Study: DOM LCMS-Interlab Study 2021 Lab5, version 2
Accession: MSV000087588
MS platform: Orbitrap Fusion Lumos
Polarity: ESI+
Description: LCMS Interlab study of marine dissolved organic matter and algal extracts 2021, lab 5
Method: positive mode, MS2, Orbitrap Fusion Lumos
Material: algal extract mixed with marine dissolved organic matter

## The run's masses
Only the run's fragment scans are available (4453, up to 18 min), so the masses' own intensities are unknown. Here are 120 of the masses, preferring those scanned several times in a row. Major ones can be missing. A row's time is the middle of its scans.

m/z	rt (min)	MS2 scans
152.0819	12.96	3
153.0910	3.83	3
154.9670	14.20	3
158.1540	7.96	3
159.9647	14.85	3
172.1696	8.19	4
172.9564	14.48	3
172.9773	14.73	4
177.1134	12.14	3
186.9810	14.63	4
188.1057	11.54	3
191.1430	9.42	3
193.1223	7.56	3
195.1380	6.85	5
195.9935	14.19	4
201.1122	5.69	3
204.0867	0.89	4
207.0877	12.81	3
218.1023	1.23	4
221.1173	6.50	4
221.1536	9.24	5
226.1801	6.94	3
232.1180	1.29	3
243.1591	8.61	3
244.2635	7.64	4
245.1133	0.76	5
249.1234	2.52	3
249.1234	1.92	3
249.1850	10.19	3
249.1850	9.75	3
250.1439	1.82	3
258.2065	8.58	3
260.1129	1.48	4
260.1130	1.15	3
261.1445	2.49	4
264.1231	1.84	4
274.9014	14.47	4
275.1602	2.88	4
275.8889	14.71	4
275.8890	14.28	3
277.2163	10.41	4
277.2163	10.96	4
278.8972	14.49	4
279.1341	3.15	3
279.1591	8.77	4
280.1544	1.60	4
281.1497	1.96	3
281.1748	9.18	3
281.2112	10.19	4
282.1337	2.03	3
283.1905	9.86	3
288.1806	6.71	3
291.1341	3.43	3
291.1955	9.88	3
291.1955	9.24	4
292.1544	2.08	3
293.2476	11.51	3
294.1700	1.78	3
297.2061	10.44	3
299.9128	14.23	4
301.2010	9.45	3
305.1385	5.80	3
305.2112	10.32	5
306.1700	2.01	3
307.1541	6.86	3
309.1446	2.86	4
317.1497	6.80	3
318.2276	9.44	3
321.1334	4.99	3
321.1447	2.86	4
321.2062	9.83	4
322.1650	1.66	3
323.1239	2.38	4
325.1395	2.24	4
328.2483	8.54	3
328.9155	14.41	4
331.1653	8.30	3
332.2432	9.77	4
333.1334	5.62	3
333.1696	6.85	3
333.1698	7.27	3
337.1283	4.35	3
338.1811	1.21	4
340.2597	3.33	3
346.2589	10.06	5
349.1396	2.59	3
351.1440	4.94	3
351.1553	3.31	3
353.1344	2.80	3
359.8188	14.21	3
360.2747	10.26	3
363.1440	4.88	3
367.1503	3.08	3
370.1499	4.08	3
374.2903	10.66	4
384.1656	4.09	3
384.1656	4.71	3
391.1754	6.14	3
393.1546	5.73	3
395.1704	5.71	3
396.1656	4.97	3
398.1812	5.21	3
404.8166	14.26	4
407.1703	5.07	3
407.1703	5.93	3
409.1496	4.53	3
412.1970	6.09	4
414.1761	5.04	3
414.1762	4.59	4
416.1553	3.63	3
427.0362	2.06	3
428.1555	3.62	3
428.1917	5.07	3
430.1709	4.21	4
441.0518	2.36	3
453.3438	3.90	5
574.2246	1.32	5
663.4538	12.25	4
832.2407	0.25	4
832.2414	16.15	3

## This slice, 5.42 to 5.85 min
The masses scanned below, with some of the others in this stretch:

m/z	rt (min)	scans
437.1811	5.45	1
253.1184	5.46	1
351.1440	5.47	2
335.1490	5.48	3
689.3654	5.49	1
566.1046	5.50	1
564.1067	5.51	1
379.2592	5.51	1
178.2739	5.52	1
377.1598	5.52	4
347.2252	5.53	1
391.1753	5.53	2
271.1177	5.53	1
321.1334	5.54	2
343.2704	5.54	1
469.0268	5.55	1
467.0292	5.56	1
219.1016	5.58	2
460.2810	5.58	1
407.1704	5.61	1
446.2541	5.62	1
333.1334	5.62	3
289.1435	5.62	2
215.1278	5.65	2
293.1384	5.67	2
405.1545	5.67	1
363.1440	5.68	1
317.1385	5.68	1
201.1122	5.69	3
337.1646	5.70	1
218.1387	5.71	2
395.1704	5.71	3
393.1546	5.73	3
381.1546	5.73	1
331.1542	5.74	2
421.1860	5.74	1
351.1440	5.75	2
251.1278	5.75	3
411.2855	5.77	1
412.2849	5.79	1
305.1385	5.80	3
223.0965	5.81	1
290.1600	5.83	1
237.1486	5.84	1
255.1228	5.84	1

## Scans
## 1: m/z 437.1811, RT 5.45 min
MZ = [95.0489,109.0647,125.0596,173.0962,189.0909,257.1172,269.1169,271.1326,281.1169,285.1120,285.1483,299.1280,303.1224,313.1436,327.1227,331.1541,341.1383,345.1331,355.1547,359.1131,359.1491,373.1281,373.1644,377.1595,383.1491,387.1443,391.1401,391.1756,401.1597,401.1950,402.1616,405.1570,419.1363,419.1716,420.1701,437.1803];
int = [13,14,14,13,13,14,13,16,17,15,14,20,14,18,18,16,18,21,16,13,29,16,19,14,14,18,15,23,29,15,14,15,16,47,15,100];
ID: Ion C22H29O9+, likely [M+H]+ of C22H28O9; structure open.
Fragment ions: 95.0489: C6H7O+ | 109.0647: C7H9O+ | 125.0596: C7H9O2+ | 173.0962: C12H13O+ | 189.0909: C12H13O2+ | 257.1172: C16H17O3+ | 269.1169: C17H17O3+ | 271.1326: C17H19O3+ | 285.1120: C17H17O4+ | 285.1483: C18H21O3+ | 299.1280: C18H19O4+ | 303.1224: C17H19O5+ | 313.1436: C19H21O4+ | 327.1227: C19H19O5+ | 331.1541: C19H23O5+ | 341.1383: C20H21O5+ | 345.1331: C19H21O6+ (loss of C3H8O3) | 359.1491: C20H23O6+ (loss of C2H6O3) | 373.1281: C20H21O7+ | 373.1644: C21H25O6+ (loss of CH2O2 + H2O) | 377.1595: C20H25O7+ (loss of C2H4O2) | 383.1491: C22H23O6+ (loss of 3 H2O) | 387.1443: C21H23O7+ | 391.1756: C21H27O7+ (loss of CH2O2) | 401.1597: C22H25O7+ (loss of 2 H2O) | 437.1803: precursor

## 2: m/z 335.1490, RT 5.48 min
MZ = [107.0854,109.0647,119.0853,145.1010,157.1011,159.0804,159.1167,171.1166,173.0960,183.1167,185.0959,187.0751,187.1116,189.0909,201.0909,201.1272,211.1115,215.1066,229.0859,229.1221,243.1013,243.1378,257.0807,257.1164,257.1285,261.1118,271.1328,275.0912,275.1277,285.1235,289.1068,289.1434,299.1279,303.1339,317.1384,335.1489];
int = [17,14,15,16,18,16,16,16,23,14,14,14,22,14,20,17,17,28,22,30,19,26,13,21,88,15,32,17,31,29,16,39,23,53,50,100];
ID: Ion formula probably C18H23O6+.
Fragment ions: 107.0854: C8H11+ | 109.0647: C7H9O+ | 119.0853: C9H11+ | 145.1010: C11H13+ | 157.1011: C12H13+ | 159.0804: C11H11O+ | 159.1167: C12H15+ | 171.1166: C13H15+ | 173.0960: C12H13O+ | 183.1167: C14H15+ | 185.0959: C13H13O+ | 187.0751: C12H11O2+ | 187.1116: C13H15O+ | 189.0909: C12H13O2+ | 201.0909: C13H13O2+ | 201.1272: C14H17O+ | 211.1115: C15H15O+ | 215.1066: C14H15O2+ | 229.0859: C14H13O3+ | 229.1221: C15H17O2+ | 243.1013: C15H15O3+ (loss of C3H8O3) | 243.1378: C16H19O2+ (loss of C2H4O4) | 257.0807: C15H13O4+ | 257.1164: C16H17O3+ (loss of C2H6O3) | 261.1118: C15H17O4+ (loss of C3H6O2) | 271.1328: C17H19O3+ (loss of CH2O2 + H2O) | 275.0912: C15H15O5+ (loss of C3H8O) | 275.1277: C16H19O4+ (loss of C2H4O2) | 289.1068: C16H17O5+ (loss of C2H6O) | 289.1434: C17H21O4+ (loss of CH2O2) | 299.1279: C18H19O4+ (loss of 2 H2O) | 317.1384: C18H21O5+ (loss of H2O) | 335.1489: precursor

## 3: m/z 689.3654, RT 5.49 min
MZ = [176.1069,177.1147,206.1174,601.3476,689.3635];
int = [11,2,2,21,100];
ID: Candidate ion formulas, none certain: C36H53N2O11+ 0.09.

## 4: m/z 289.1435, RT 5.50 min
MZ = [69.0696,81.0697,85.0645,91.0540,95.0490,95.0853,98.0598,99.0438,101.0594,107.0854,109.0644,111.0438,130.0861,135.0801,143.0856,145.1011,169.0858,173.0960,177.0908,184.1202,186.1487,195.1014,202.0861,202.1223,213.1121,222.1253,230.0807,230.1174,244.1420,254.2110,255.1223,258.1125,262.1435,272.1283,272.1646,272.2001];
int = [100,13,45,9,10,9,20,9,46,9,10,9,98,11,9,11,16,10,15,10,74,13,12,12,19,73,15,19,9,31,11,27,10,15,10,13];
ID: Ion formula probably C17H21O4+.
Fragment ions: 69.0696: C5H9+ | 81.0697: C6H9+ | 85.0645: C5H9O+ | 91.0540: C7H7+ | 95.0490: C6H7O+ | 95.0853: C7H11+ | 99.0438: C5H7O2+ | 101.0594: C5H9O2+ | 107.0854: C8H11+ | 109.0644: C7H9O+ | 111.0438: C6H7O2+ | 135.0801: C9H11O+ | 143.0856: C11H11+ | 145.1011: C11H13+ | 169.0858: C9H13O3+ | 173.0960: C12H13O+ | 177.0908: C11H13O2+ | 195.1014: C11H15O3+ (loss of C6H6O) | 213.1121: C11H17O4+ (loss of C6H4) | 222.1253: C13H18O3+•

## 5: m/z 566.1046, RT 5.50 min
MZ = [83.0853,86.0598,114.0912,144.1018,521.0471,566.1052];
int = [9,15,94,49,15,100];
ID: Low-mass fragments fit 144.1018 C7H14NO2+, 114.0912 C6H12NO+, 86.0598 C4H8NO+, 83.0853 C6H11+.

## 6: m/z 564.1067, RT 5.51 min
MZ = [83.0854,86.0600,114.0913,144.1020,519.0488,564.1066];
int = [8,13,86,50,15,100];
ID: Precursor loses C2H7N to 519.0488. Low-mass fragments fit 144.1020 C7H14NO2+, 114.0913 C6H12NO+, 86.0600 C4H8NO+, 83.0854 C6H11+.

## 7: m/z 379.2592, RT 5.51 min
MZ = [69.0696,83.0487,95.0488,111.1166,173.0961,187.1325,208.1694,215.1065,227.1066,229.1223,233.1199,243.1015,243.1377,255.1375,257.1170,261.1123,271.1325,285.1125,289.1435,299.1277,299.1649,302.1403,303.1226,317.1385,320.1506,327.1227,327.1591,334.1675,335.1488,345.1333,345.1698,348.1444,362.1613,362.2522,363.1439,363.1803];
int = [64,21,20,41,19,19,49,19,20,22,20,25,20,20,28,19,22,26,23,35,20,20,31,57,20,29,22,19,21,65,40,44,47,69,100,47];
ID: Low-mass fragments fit 111.1166 C8H15+, 95.0488 C6H7O+, 83.0487 C5H7O+, 69.0696 C5H9+.

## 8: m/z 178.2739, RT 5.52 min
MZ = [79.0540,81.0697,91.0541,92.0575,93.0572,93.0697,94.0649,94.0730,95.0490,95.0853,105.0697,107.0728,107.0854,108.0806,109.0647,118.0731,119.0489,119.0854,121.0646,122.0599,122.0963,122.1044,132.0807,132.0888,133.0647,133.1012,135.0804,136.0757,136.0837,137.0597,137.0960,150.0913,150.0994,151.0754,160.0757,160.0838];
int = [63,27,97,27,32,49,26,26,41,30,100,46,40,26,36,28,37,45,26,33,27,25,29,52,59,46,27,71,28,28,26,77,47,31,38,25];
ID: Not annotated.

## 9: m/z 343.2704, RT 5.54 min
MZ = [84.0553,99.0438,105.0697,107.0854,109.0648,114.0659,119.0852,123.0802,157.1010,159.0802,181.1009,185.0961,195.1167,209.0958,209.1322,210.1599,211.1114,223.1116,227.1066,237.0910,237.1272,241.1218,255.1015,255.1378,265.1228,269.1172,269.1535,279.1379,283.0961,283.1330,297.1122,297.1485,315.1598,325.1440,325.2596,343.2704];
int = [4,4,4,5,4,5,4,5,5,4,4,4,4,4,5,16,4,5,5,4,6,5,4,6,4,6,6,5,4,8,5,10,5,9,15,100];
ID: Precursor loses H2O to 325.2596. Low-mass fragments fit 123.0802 C8H11O+, 119.0852 C9H11+, 114.0659 C4H8N3O+, 109.0648 C7H9O+, 107.0854 C8H11+, 105.0697 C8H9+, 99.0438 C5H7O2+, 84.0553 C3H6N3+.

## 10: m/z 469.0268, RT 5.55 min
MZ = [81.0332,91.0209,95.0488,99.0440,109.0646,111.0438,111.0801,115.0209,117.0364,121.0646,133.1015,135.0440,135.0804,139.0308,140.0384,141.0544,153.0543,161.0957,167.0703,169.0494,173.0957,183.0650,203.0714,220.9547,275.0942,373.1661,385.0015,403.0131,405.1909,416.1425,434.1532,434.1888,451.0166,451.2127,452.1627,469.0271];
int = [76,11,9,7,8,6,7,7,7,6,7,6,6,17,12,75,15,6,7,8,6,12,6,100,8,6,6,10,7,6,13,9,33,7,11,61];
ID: Low-mass fragments fit 169.0494 C8H9O4+, 167.0703 C9H11O3+, 153.0543 C8H9O3+, 141.0544 C7H9O3+, 135.0804 C9H11O+, 121.0646 C8H9O+, 111.0801 C7H11O+, 111.0438 C6H7O2+, 109.0646 C7H9O+, 99.0440 C5H7O2+, 95.0488 C6H7O+, 81.0332 C5H5O+.

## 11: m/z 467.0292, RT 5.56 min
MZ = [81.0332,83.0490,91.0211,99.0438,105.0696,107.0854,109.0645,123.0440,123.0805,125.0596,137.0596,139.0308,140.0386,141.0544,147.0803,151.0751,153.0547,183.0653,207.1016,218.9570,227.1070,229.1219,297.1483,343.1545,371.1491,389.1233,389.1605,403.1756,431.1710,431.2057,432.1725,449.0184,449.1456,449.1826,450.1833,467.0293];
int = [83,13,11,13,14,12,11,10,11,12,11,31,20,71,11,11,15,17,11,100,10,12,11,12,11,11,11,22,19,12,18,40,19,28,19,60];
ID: Precursor loses H2O to 449.0184. Low-mass fragments fit 153.0547 C8H9O3+, 151.0751 C9H11O2+, 141.0544 C7H9O3+, 137.0596 C8H9O2+, 125.0596 C7H9O2+, 123.0805 C8H11O+, 123.0440 C7H7O2+, 109.0645 C7H9O+, 107.0854 C8H11+, 105.0696 C8H9+, 99.0438 C5H7O2+, 83.0490 C5H7O+, 81.0332 C5H5O+.

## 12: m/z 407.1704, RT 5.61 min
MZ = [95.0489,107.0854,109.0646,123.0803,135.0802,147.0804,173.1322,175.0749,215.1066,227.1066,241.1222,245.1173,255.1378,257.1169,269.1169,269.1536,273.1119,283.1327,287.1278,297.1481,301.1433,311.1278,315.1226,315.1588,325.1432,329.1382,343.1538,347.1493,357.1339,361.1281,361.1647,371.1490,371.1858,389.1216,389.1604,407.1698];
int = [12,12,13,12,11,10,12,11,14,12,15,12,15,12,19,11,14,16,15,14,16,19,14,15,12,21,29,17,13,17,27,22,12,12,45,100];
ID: Ion C21H27O8+, likely [M+H]+ of C21H26O8; structure open.
Fragment ions: 95.0489: C6H7O+ | 107.0854: C8H11+ | 109.0646: C7H9O+ | 123.0803: C8H11O+ | 135.0802: C9H11O+ | 147.0804: C10H11O+ | 173.1322: C13H17+ | 175.0749: C11H11O2+ | 215.1066: C14H15O2+ | 227.1066: C15H15O2+ | 241.1222: C16H17O2+ | 245.1173: C15H17O3+ | 255.1378: C17H19O2+ | 257.1169: C16H17O3+ | 269.1169: C17H17O3+ | 269.1536: C18H21O2+ | 273.1119: C16H17O4+ | 283.1327: C18H19O3+ | 287.1278: C17H19O4+ | 297.1481: C19H21O3+ | 301.1433: C18H21O4+ | 311.1278: C19H19O4+ | 315.1226: C18H19O5+ (loss of C3H8O3) | 315.1588: C19H23O4+ (loss of C2H4O4) | 325.1432: C20H21O4+ | 329.1382: C19H21O5+ (loss of C2H6O3) | 343.1538: C20H23O5+ (loss of CH2O2 + H2O) | 347.1493: C19H23O6+ (loss of C2H4O2) | 361.1281: C19H21O7+ (loss of C2H6O) | 361.1647: C20H25O6+ (loss of CH2O2) | 371.1490: C21H23O6+ (loss of 2 H2O) | 407.1698: precursor

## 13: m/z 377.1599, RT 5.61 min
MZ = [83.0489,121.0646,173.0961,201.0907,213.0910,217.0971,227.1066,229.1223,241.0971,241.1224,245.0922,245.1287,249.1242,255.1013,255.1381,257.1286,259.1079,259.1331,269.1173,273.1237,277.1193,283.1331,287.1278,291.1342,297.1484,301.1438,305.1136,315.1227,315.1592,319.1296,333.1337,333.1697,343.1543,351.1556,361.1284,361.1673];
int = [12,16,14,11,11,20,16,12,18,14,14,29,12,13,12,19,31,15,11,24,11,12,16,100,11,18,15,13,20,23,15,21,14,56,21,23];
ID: Ion formula C20H25O7+; adduct and structure open. This scan alone may not settle the call.

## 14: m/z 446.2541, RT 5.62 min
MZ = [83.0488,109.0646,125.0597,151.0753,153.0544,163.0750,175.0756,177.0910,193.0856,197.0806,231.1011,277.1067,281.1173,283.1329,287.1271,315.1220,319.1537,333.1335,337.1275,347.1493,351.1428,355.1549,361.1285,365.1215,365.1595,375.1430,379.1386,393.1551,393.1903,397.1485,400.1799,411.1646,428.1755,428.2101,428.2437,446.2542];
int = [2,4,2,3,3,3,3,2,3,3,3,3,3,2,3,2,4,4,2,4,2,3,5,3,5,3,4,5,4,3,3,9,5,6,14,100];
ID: Precursor loses H2O to 428.2437. Low-mass fragments fit 153.0544 C8H9O3+, 151.0753 C9H11O2+, 125.0597 C7H9O2+, 109.0646 C7H9O+, 83.0488 C5H7O+.

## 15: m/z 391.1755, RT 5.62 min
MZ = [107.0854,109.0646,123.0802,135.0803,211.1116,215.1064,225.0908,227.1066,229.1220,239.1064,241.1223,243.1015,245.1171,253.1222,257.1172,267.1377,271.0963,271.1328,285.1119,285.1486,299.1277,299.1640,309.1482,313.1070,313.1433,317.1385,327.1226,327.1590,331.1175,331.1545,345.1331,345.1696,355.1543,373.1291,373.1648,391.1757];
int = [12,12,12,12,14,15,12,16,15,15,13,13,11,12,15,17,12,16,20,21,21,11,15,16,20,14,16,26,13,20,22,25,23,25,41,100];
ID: Ion C21H27O7+, likely [M+H]+ of C21H26O7; structure open. This scan alone may not settle the call.
Ranked candidates for C21H26O7 [M+H]+: Salvinorin B, COC(=O)C1CC(O)C(=O)C2C1(C)CCC1C(=O)OC(c3ccoc3)CC12C (0.29) | COC1=CC(O)C2CC3OC(=O)CC4C(C)=C(OC)C(=O)C(C2(C)C1=O)C34C (0.14) | COc1c(O)c2c(c(O)c1CC(C)O)C(=O)C(O)=C1C(C)(C)C(=O)CCC12C (0.05) | COC1=CCC2CC3OC(=O)CC4(O)C(C)=C(OC)C(=O)C(C2(C)C1=O)C34C (in silico) (0.03) | not listed (0.49)
Fragment ions: 107.0854: C8H11+ | 109.0646: C7H9O+ | 123.0802: C8H11O+ | 135.0803: C9H11O+ | 211.1116: C15H15O+ | 215.1064: C14H15O2+ | 225.0908: C15H13O2+ | 227.1066: C15H15O2+ | 229.1220: C15H17O2+ | 239.1064: C16H15O2+ | 241.1223: C16H17O2+ | 243.1015: C15H15O3+ | 245.1171: C15H17O3+ | 253.1222: C17H17O2+ | 257.1172: C16H17O3+ | 267.1377: C18H19O2+ | 271.0963: C16H15O4+ | 271.1328: C17H19O3+ | 285.1119: C17H17O4+ | 285.1486: C18H21O3+ | 299.1277: C18H19O4+ (loss of C3H8O3) | 299.1640: C19H23O3+ (loss of C2H4O4) | 309.1482: C20H21O3+ | 313.1070: C18H17O5+ | 313.1433: C19H21O4+ (loss of C2H6O3) | 317.1385: C18H21O5+ (loss of C3H6O2) | 327.1226: C19H19O5+ | 327.1590: C20H23O4+ (loss of CH2O2 + H2O) | 331.1175: C18H19O6+ (loss of C3H8O) | 345.1331: C19H21O6+ (loss of C2H6O) | 345.1696: C20H25O5+ (loss of CH2O2) | 355.1543: C21H23O5+ (loss of 2 H2O) | 373.1648: C21H25O6+ (loss of H2O) | 391.1757: precursor

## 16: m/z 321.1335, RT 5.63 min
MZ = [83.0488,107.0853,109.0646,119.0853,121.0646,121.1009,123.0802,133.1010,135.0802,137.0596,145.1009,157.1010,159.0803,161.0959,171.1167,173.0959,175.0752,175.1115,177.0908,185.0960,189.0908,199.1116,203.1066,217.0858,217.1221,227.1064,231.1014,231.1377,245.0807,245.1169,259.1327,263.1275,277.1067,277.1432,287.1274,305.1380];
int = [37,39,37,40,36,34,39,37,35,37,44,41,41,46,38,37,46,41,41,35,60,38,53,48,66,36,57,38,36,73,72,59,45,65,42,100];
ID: Ion C17H21O6+, likely [M+H]+ of C17H20O6; structure open.
Fragment ions: 83.0488: C5H7O+ | 107.0853: C8H11+ | 109.0646: C7H9O+ | 119.0853: C9H11+ | 121.0646: C8H9O+ | 121.1009: C9H13+ | 123.0802: C8H11O+ | 133.1010: C10H13+ | 135.0802: C9H11O+ | 137.0596: C8H9O2+ | 145.1009: C11H13+ | 157.1010: C12H13+ | 159.0803: C11H11O+ | 161.0959: C11H13O+ | 171.1167: C13H15+ | 173.0959: C12H13O+ | 175.0752: C11H11O2+ | 175.1115: C12H15O+ | 177.0908: C11H13O2+ | 185.0960: C13H13O+ | 189.0908: C12H13O2+ | 199.1116: C14H15O+ | 203.1066: C13H15O2+ | 217.0858: C13H13O3+ | 217.1221: C14H17O2+ | 227.1064: C15H15O2+ (loss of C2H6O4) | 231.1014: C14H15O3+ (loss of C3H6O3) | 231.1377: C15H19O2+ (loss of C2H2O4) | 245.0807: C14H13O4+ (loss of C3H8O2) | 245.1169: C15H17O3+ (loss of C2H4O3) | 259.1327: C16H19O3+ (loss of CH2O3) | 263.1275: C15H19O4+ (loss of C2H2O2) | 277.1067: C15H17O5+ (loss of C2H4O) | 277.1432: C16H21O4+ (loss of CO2)

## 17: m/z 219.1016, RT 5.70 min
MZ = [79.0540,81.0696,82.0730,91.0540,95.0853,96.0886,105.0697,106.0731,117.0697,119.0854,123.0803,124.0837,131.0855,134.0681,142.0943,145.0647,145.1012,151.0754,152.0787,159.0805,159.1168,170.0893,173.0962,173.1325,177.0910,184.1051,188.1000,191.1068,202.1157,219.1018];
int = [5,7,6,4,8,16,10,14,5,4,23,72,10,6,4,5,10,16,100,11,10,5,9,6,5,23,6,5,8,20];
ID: Ion formula probably C13H15O3+. Some main peaks are unassigned, so the spectrum may be mixed.

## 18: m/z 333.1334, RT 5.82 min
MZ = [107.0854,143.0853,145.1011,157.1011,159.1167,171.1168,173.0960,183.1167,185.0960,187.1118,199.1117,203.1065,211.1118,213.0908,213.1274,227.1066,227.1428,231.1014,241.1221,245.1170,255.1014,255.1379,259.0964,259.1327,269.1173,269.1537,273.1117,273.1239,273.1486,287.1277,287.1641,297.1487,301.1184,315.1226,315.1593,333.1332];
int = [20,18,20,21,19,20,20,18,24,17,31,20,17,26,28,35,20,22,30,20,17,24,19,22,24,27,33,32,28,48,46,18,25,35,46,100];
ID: Ion formula C18H21O6+; adduct and structure open.
Fragment ions: 107.0854: C8H11+ | 143.0853: C11H11+ | 145.1011: C11H13+ | 157.1011: C12H13+ | 159.1167: C12H15+ | 171.1168: C13H15+ | 173.0960: C12H13O+ | 183.1167: C14H15+ | 185.0960: C13H13O+ | 187.1118: C13H15O+ | 199.1117: C14H15O+ | 203.1065: C13H15O2+ | 211.1118: C15H15O+ | 213.0908: C14H13O2+ | 213.1274: C15H17O+ | 227.1066: C15H15O2+ | 227.1428: C16H19O+ | 231.1014: C14H15O3+ | 241.1221: C16H17O2+ (loss of C2H4O4) | 245.1170: C15H17O3+ (loss of C3H4O3) | 255.1014: C16H15O3+ (loss of C2H6O3) | 255.1379: C17H19O2+ (loss of CH2O4) | 259.0964: C15H15O4+ (loss of C3H6O2) | 259.1327: C16H19O3+ (loss of C2H2O3) | 269.1173: C17H17O3+ (loss of CH2O2 + H2O) | 273.1117: C16H17O4+ (loss of C2H4O2) | 287.1277: C17H19O4+ (loss of CH2O2) | 315.1226: C18H19O5+ (loss of H2O) | 333.1332: precursor

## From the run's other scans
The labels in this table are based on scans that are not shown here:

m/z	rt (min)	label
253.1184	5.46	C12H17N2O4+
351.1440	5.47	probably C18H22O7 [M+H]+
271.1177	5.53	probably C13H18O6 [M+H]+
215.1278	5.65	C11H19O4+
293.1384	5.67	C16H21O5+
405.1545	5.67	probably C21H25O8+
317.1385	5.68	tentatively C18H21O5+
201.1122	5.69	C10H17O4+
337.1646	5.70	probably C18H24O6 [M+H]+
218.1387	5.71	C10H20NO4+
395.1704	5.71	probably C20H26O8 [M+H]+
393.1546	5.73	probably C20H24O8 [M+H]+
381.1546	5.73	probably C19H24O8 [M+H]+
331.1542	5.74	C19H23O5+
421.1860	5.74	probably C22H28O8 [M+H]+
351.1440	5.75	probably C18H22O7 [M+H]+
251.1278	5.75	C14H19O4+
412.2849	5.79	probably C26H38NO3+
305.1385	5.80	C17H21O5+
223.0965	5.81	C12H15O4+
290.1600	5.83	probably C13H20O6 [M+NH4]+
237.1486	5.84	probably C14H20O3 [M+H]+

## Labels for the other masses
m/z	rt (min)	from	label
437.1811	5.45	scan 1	probably C22H28O9 [M+H]+
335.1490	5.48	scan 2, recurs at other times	tentatively C18H23O6+ (perhaps background, or a peak's tail)
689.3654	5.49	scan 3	unknown
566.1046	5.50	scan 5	unknown
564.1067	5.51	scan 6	unknown
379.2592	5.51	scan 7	unknown
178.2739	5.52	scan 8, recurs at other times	unknown (perhaps background, or a peak's tail)
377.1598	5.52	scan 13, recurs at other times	probably C20H25O7+ (perhaps background, or a peak's tail)
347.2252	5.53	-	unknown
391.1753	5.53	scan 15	probably C21H26O7 [M+H]+
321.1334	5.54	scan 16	probably C17H20O6 [M+H]+
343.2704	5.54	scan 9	unknown
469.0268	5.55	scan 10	unknown
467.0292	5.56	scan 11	unknown
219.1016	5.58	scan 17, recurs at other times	tentatively C13H15O3+ (the spectrum may be mixed) (perhaps background, or a peak's tail)
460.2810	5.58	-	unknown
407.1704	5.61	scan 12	probably C21H26O8 [M+H]+
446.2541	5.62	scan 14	unknown
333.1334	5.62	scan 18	C18H21O6+
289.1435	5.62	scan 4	tentatively C17H21O4+
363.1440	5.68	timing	probably [M+H-H2O]+ of the molecule that gives 381.1546 (C19H24O8)
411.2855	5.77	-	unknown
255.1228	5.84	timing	probably [M+H-H2O]+ of the molecule that gives 290.1600 (C13H20O6)

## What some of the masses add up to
- At 5.73 min, 2 masses probably come from one molecule, C19H24O8: 381.1546 [M+H]+ and 363.1440 [M+H-H2O]+.
- At 5.83 min, 2 masses probably come from one molecule, C13H20O6: 290.1600 [M+NH4]+ and 255.1228 [M+H-H2O]+.